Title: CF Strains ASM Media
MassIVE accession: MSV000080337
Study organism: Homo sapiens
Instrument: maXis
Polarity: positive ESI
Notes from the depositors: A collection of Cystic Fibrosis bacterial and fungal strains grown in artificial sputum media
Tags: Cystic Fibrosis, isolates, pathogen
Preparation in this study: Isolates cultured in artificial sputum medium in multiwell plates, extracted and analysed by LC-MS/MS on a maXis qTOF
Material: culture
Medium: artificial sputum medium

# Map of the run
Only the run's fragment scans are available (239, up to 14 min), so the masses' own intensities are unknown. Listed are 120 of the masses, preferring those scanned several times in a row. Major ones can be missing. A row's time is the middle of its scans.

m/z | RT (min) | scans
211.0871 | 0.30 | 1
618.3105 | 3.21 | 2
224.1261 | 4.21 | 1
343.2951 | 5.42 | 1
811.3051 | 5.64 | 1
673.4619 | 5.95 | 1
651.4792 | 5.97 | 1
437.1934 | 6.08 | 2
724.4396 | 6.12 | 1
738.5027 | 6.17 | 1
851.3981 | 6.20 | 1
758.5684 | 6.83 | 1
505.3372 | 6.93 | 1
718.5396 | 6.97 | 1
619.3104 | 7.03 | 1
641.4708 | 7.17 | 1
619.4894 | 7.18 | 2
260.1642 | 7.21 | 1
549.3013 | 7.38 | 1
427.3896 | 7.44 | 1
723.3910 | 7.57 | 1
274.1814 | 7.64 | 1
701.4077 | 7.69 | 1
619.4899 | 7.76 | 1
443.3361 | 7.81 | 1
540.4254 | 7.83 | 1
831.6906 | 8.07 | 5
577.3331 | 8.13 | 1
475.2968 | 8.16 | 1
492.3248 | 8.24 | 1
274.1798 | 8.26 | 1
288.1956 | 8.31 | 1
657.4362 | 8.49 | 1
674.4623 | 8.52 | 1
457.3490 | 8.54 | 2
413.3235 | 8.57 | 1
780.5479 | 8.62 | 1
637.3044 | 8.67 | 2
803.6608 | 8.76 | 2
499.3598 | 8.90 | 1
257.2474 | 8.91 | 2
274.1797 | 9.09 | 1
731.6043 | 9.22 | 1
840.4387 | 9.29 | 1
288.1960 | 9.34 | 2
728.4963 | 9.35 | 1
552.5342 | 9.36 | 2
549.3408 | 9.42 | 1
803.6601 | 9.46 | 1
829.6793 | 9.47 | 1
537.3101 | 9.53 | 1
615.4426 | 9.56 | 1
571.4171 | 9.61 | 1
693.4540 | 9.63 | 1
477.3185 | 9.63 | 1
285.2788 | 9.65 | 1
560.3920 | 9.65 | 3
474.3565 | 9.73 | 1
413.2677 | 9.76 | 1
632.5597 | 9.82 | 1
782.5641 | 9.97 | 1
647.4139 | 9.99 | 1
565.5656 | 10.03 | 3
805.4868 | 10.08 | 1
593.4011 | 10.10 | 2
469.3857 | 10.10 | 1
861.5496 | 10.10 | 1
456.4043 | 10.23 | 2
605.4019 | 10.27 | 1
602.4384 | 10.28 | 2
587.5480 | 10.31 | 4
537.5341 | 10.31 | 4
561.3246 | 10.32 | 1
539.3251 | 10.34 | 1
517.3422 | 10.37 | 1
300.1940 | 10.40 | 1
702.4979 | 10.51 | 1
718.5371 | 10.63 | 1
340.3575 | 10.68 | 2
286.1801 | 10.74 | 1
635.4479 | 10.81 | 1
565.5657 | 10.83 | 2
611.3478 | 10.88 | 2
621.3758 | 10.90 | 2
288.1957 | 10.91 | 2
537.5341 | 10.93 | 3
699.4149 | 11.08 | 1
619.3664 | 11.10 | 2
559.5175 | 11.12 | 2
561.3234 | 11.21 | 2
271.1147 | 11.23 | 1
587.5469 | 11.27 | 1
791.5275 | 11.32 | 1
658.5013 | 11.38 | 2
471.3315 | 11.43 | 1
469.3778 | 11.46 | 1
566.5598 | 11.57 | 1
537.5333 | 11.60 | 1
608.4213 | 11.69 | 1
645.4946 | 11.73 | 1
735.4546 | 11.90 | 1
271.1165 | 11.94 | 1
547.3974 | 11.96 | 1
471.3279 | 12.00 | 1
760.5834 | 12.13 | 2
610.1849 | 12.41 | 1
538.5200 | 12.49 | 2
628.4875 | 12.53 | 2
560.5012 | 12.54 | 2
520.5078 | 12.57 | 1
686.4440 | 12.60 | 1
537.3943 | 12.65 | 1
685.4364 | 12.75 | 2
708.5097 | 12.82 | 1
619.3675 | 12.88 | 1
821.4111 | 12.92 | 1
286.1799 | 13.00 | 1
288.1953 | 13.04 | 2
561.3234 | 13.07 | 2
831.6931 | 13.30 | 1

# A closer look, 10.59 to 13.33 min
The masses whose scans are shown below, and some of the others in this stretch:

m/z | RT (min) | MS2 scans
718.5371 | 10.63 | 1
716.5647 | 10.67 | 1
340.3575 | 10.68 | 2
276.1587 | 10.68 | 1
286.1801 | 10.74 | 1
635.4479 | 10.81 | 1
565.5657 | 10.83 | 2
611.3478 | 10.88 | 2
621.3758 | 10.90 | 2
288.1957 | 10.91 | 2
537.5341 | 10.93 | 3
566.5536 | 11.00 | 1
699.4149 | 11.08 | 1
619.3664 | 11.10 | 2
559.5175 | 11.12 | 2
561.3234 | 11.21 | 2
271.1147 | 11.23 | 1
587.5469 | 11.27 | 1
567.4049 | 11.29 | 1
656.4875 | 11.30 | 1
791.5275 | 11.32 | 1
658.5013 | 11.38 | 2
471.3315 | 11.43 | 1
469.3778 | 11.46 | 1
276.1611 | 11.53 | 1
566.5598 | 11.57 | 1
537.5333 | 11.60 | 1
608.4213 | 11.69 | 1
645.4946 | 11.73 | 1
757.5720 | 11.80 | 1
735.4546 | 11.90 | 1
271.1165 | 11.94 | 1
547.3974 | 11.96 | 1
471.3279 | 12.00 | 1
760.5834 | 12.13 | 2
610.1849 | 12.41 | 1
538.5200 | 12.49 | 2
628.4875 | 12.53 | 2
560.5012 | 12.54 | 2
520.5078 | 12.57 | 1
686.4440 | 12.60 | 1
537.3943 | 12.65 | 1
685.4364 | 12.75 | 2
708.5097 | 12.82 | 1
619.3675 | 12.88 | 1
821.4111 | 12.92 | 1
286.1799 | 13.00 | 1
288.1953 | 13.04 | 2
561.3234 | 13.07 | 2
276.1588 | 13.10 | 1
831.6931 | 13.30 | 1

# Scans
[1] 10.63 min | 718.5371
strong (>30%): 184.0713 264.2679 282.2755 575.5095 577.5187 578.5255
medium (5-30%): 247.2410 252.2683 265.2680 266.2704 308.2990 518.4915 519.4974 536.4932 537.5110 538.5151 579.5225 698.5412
Best ion formula, uncertain: C39H77NO8P+. Class: Glycerophospholipids.
Fragment ions:
  578.5255 = C33H73NO4P+
  577.5187 = C37H69O4+
  518.4915 = C34H64NO2+
  264.2679 = C18H34N+
  252.2683 = C17H34N+
  247.2410 = C18H31+

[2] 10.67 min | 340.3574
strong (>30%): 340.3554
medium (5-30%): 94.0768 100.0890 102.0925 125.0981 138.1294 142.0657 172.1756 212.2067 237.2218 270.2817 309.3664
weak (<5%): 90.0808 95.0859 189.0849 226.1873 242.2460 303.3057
Best ion formula, uncertain: C22H46NO+.

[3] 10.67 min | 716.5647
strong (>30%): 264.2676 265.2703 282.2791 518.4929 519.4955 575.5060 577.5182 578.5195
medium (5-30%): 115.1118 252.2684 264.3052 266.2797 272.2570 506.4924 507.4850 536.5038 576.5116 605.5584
Likely formula C40H77NO9 ([M+H]+, ion C40H78NO9+).
Fragment ions:
  577.5182 = C37H69O4+
  575.5060 = C37H67O4+
  536.5038 = C34H66NO3+
  519.4955 = C38H63+
  518.4929 = C34H64NO2+
  506.4924 = C33H64NO2+
  282.2791 = C18H36NO+
  272.2570 = C16H34NO2+
  264.2676 = C18H34N+
  252.2684 = C17H34N+
  115.1118 = C7H15O+

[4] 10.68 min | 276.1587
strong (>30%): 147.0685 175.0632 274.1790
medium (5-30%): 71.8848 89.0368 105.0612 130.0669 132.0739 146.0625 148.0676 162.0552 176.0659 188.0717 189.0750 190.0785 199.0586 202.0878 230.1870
Likely formula C16H21NO3 ([M+H]+, ion C16H22NO3+).
Fragment ions:
  202.0878 = C12H12NO2+ (loss of C4H10O)
  188.0717 = C11H10NO2+ (loss of C5H12O)
  162.0552 = C9H8NO2+

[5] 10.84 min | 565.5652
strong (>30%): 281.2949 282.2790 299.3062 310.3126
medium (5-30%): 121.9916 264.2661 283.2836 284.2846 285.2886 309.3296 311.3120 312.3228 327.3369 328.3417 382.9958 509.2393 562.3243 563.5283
[M+H]+ of C36H72N2O2; a weak lead is N-[2-(hexadecanoylamino)ethyl]octadecanamide, CCCCCCCCCCCCCCCCCC(=O)NCCNC(=O)CCCCCCCCCCCCCCC or something close to it. A better scan would help confirm this.
Fragment ions:
  327.3369 = C20H43N2O+
  310.3126 = C20H40NO+
  299.3062 = C18H39N2O+
  285.2886 = C17H37N2O+
  282.2790 = C18H36NO+
  281.2949 = C18H37N2+

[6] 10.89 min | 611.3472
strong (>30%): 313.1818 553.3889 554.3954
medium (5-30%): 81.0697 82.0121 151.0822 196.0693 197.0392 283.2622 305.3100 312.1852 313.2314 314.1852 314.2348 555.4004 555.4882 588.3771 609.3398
Fragments with one fitting formula: 81.0697 C6H9+.

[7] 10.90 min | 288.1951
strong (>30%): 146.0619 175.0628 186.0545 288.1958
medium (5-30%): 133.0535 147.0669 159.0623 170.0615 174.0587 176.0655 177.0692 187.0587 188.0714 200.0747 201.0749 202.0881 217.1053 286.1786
The ion is C18H26NO2+.

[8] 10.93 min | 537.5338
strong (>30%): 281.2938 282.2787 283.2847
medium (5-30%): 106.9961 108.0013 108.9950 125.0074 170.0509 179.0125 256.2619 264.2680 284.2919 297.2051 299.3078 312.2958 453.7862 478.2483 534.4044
Likely formula C34H68N2O2 ([M+H]+, ion C34H69N2O2+). A better scan would help confirm this.
Fragment ions:
  299.3078 = C18H39N2O+
  282.2787 = C18H36NO+
  281.2938 = C18H37N2+
  264.2680 = C18H34N+
  256.2619 = C16H34NO+
Possible structures for C34H68N2O2 [M+H]+ (probability):
  0.27 N-[2-(hexadecanoylamino)ethyl]hexadecanamide, CCCCCCCCCCCCCCCC(=O)NCCNC(=O)CCCCCCCCCCCCCCC
  0.73 something else

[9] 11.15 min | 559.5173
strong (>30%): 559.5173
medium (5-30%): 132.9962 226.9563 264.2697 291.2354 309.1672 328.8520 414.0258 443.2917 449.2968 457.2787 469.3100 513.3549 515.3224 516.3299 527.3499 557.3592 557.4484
Best ion formula, uncertain: C34H68N2NaO2+. Another ion of the same compound would help confirm this.

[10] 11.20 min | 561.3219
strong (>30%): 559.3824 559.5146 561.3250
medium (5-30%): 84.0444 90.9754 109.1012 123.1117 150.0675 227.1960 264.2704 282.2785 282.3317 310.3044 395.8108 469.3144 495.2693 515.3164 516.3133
Precursor loses CH2O2 to 515.3164. Fragments with one fitting formula: 109.1012 C8H13+, 84.0444 C4H6NO+.

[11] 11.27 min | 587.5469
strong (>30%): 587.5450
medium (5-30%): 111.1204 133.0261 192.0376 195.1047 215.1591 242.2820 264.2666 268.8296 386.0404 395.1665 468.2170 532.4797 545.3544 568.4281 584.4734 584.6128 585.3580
Best ion formula, uncertain: C36H72N2NaO2+. Another ion of the same compound would help confirm this.

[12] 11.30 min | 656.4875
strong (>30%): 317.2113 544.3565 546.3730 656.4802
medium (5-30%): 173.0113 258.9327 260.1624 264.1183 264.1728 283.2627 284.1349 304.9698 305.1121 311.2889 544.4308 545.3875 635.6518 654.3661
Candidate ion formulas, none certain: C33H71NO9P+, score 0.12.

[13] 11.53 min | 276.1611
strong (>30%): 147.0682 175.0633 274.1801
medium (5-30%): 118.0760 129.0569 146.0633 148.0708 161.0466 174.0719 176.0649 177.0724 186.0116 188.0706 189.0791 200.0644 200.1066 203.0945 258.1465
Likely formula C16H21NO3 ([M+H]+, ion C16H22NO3+).
Fragment ions:
  200.1066 = C13H14NO+ (loss of C3H8O2)
  188.0706 = C11H10NO2+ (loss of C5H12O)

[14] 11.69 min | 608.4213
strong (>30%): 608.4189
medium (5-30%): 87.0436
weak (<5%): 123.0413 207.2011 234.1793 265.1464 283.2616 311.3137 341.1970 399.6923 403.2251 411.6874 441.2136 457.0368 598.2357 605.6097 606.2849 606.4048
Best ion formula, uncertain: C38H55N3NaO2+. Another ion of the same compound would help confirm this.

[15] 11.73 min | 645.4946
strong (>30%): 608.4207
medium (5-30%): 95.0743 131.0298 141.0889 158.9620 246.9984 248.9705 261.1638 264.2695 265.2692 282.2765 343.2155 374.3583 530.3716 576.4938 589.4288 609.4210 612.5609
Best ion formula, uncertain: C35H70N2O6P+. A better scan would help confirm this.

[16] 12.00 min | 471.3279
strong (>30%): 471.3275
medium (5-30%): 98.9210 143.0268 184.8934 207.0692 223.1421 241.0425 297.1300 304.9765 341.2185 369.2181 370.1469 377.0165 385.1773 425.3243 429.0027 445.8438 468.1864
Precursor loses CH2O2 to 425.3243.

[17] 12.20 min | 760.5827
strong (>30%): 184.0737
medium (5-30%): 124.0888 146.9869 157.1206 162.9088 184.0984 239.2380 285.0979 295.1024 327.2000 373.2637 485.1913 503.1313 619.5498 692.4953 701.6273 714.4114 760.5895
Probably PC 34:1, C42H82NO8P, as [M+H]+.
Fragment ions:
  760.5895 = precursor
  239.2380 = C16H31O+
  184.0984 = C9H14NO3+
  184.0737 = C5H15NO4P+

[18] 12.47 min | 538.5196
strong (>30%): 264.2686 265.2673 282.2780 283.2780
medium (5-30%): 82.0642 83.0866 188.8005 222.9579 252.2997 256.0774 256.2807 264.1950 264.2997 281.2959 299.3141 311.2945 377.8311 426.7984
Level 3: Cer 18:1;O2/16:0 | C34H67NO3 | [M+H]+.
Fragment ions:
  311.2945 = C20H39O2+
  282.2780 = C18H36NO+
  264.2686 = C18H34N+
  83.0866 = C6H11+
  82.0642 = C5H8N+

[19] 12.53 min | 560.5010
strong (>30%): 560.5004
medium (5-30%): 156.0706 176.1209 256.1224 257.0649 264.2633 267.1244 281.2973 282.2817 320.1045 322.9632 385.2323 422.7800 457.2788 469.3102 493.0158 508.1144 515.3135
Comes out with scan 18, and together they fit one molecule, C34H67NO3, as [M+H]+ there and [M+Na]+ here. The ion is then C34H67NNaO3+.

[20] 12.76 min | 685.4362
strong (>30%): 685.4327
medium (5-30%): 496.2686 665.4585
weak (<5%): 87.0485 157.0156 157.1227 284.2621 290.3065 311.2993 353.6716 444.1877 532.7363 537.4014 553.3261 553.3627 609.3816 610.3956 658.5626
The ion is C42H63NaO4P+. Another ion of the same compound would help confirm this.

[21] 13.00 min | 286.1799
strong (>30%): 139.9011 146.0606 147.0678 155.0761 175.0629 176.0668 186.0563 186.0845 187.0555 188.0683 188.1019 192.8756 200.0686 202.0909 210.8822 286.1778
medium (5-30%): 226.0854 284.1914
Best ion formula, uncertain: C18H24NO2+. Some main peaks are unassigned, so the spectrum may be mixed.

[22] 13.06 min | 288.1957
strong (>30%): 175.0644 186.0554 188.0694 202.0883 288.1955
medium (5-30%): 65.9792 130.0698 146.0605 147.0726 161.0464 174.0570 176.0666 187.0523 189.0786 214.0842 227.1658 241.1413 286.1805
The ion is C18H26NO2+.

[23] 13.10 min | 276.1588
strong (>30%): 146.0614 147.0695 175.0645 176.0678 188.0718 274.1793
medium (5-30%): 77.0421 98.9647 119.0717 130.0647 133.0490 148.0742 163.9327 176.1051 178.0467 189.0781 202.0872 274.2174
The ion is C16H22NO3+. A better scan would help confirm this.

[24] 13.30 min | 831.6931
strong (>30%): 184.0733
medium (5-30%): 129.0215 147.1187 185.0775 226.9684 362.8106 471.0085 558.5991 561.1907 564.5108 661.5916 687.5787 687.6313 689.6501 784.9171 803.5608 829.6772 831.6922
Best ion formula, uncertain: C47H96N2O7P+.
Fragment ions:
  831.6922 = precursor
  661.5916 = C39H82O5P+
  564.5108 = C32H71NO4P+
  558.5991 = C39H76N+
  184.0733 = C5H15NO4P+

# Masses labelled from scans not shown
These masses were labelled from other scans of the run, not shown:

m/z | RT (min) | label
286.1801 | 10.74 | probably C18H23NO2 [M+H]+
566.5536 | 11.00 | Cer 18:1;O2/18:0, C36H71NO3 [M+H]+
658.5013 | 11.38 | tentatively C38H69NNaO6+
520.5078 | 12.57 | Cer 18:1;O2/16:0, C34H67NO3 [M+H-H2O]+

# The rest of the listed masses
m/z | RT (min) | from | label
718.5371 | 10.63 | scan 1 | tentatively C39H77NO8P+
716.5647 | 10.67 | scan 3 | probably C40H77NO9 [M+H]+
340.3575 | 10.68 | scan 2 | tentatively C22H46NO+
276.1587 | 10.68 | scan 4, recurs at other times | probably C16H21NO3 [M+H]+ (perhaps background, or a peak's tail)
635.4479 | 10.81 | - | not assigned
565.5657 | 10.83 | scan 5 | tentatively N-[2-(hexadecanoylamino)ethyl]octadecanamide or an isomer, C36H72N2O2 [M+H]+, usually a lab contaminant
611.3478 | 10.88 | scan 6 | not assigned
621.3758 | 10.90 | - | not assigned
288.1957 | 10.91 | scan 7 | probably C18H26NO2+
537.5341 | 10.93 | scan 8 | probably C34H68N2O2 [M+H]+
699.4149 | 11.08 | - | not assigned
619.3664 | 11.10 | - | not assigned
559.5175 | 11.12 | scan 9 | tentatively C34H68N2NaO2+
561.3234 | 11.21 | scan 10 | not assigned
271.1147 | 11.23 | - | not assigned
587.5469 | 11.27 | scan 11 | tentatively C36H72N2NaO2+
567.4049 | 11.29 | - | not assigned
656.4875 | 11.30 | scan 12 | not assigned
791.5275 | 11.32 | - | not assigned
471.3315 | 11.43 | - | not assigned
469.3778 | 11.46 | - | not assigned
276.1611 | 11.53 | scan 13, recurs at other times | probably C16H21NO3 [M+H]+ (perhaps background, or a peak's tail)
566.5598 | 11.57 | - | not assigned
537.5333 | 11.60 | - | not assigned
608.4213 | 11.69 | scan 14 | tentatively C38H55N3NaO2+
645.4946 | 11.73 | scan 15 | tentatively C35H70N2O6P+
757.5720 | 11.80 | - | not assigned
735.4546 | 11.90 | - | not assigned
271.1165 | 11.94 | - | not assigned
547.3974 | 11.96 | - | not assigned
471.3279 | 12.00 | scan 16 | not assigned
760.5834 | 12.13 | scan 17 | likely PC 34:1, C42H82NO8P [M+H]+
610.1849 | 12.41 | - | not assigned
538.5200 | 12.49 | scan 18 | Cer 18:1;O2/16:0, C34H67NO3 [M+H]+
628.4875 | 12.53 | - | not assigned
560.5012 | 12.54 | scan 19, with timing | probably [M+Na]+ of the molecule that gives 538.5200 (Cer 18:1;O2/16:0)
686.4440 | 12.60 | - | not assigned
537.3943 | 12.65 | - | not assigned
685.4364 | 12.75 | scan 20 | probably C42H63NaO4P+
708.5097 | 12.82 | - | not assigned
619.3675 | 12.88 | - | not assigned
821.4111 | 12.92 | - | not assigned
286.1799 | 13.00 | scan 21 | tentatively C18H24NO2+ (the spectrum may be mixed)
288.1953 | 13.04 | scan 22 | probably C18H26NO2+
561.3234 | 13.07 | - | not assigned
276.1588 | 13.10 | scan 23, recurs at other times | probably C16H22NO3+ (perhaps background, or a peak's tail)
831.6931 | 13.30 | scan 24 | tentatively C47H96N2O7P+

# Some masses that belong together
- At 12.49 min, 2 masses probably come from one molecule, Cer 18:1;O2/16:0 (C34H67NO3): 538.5200 [M+H]+ and 560.5012 [M+Na]+.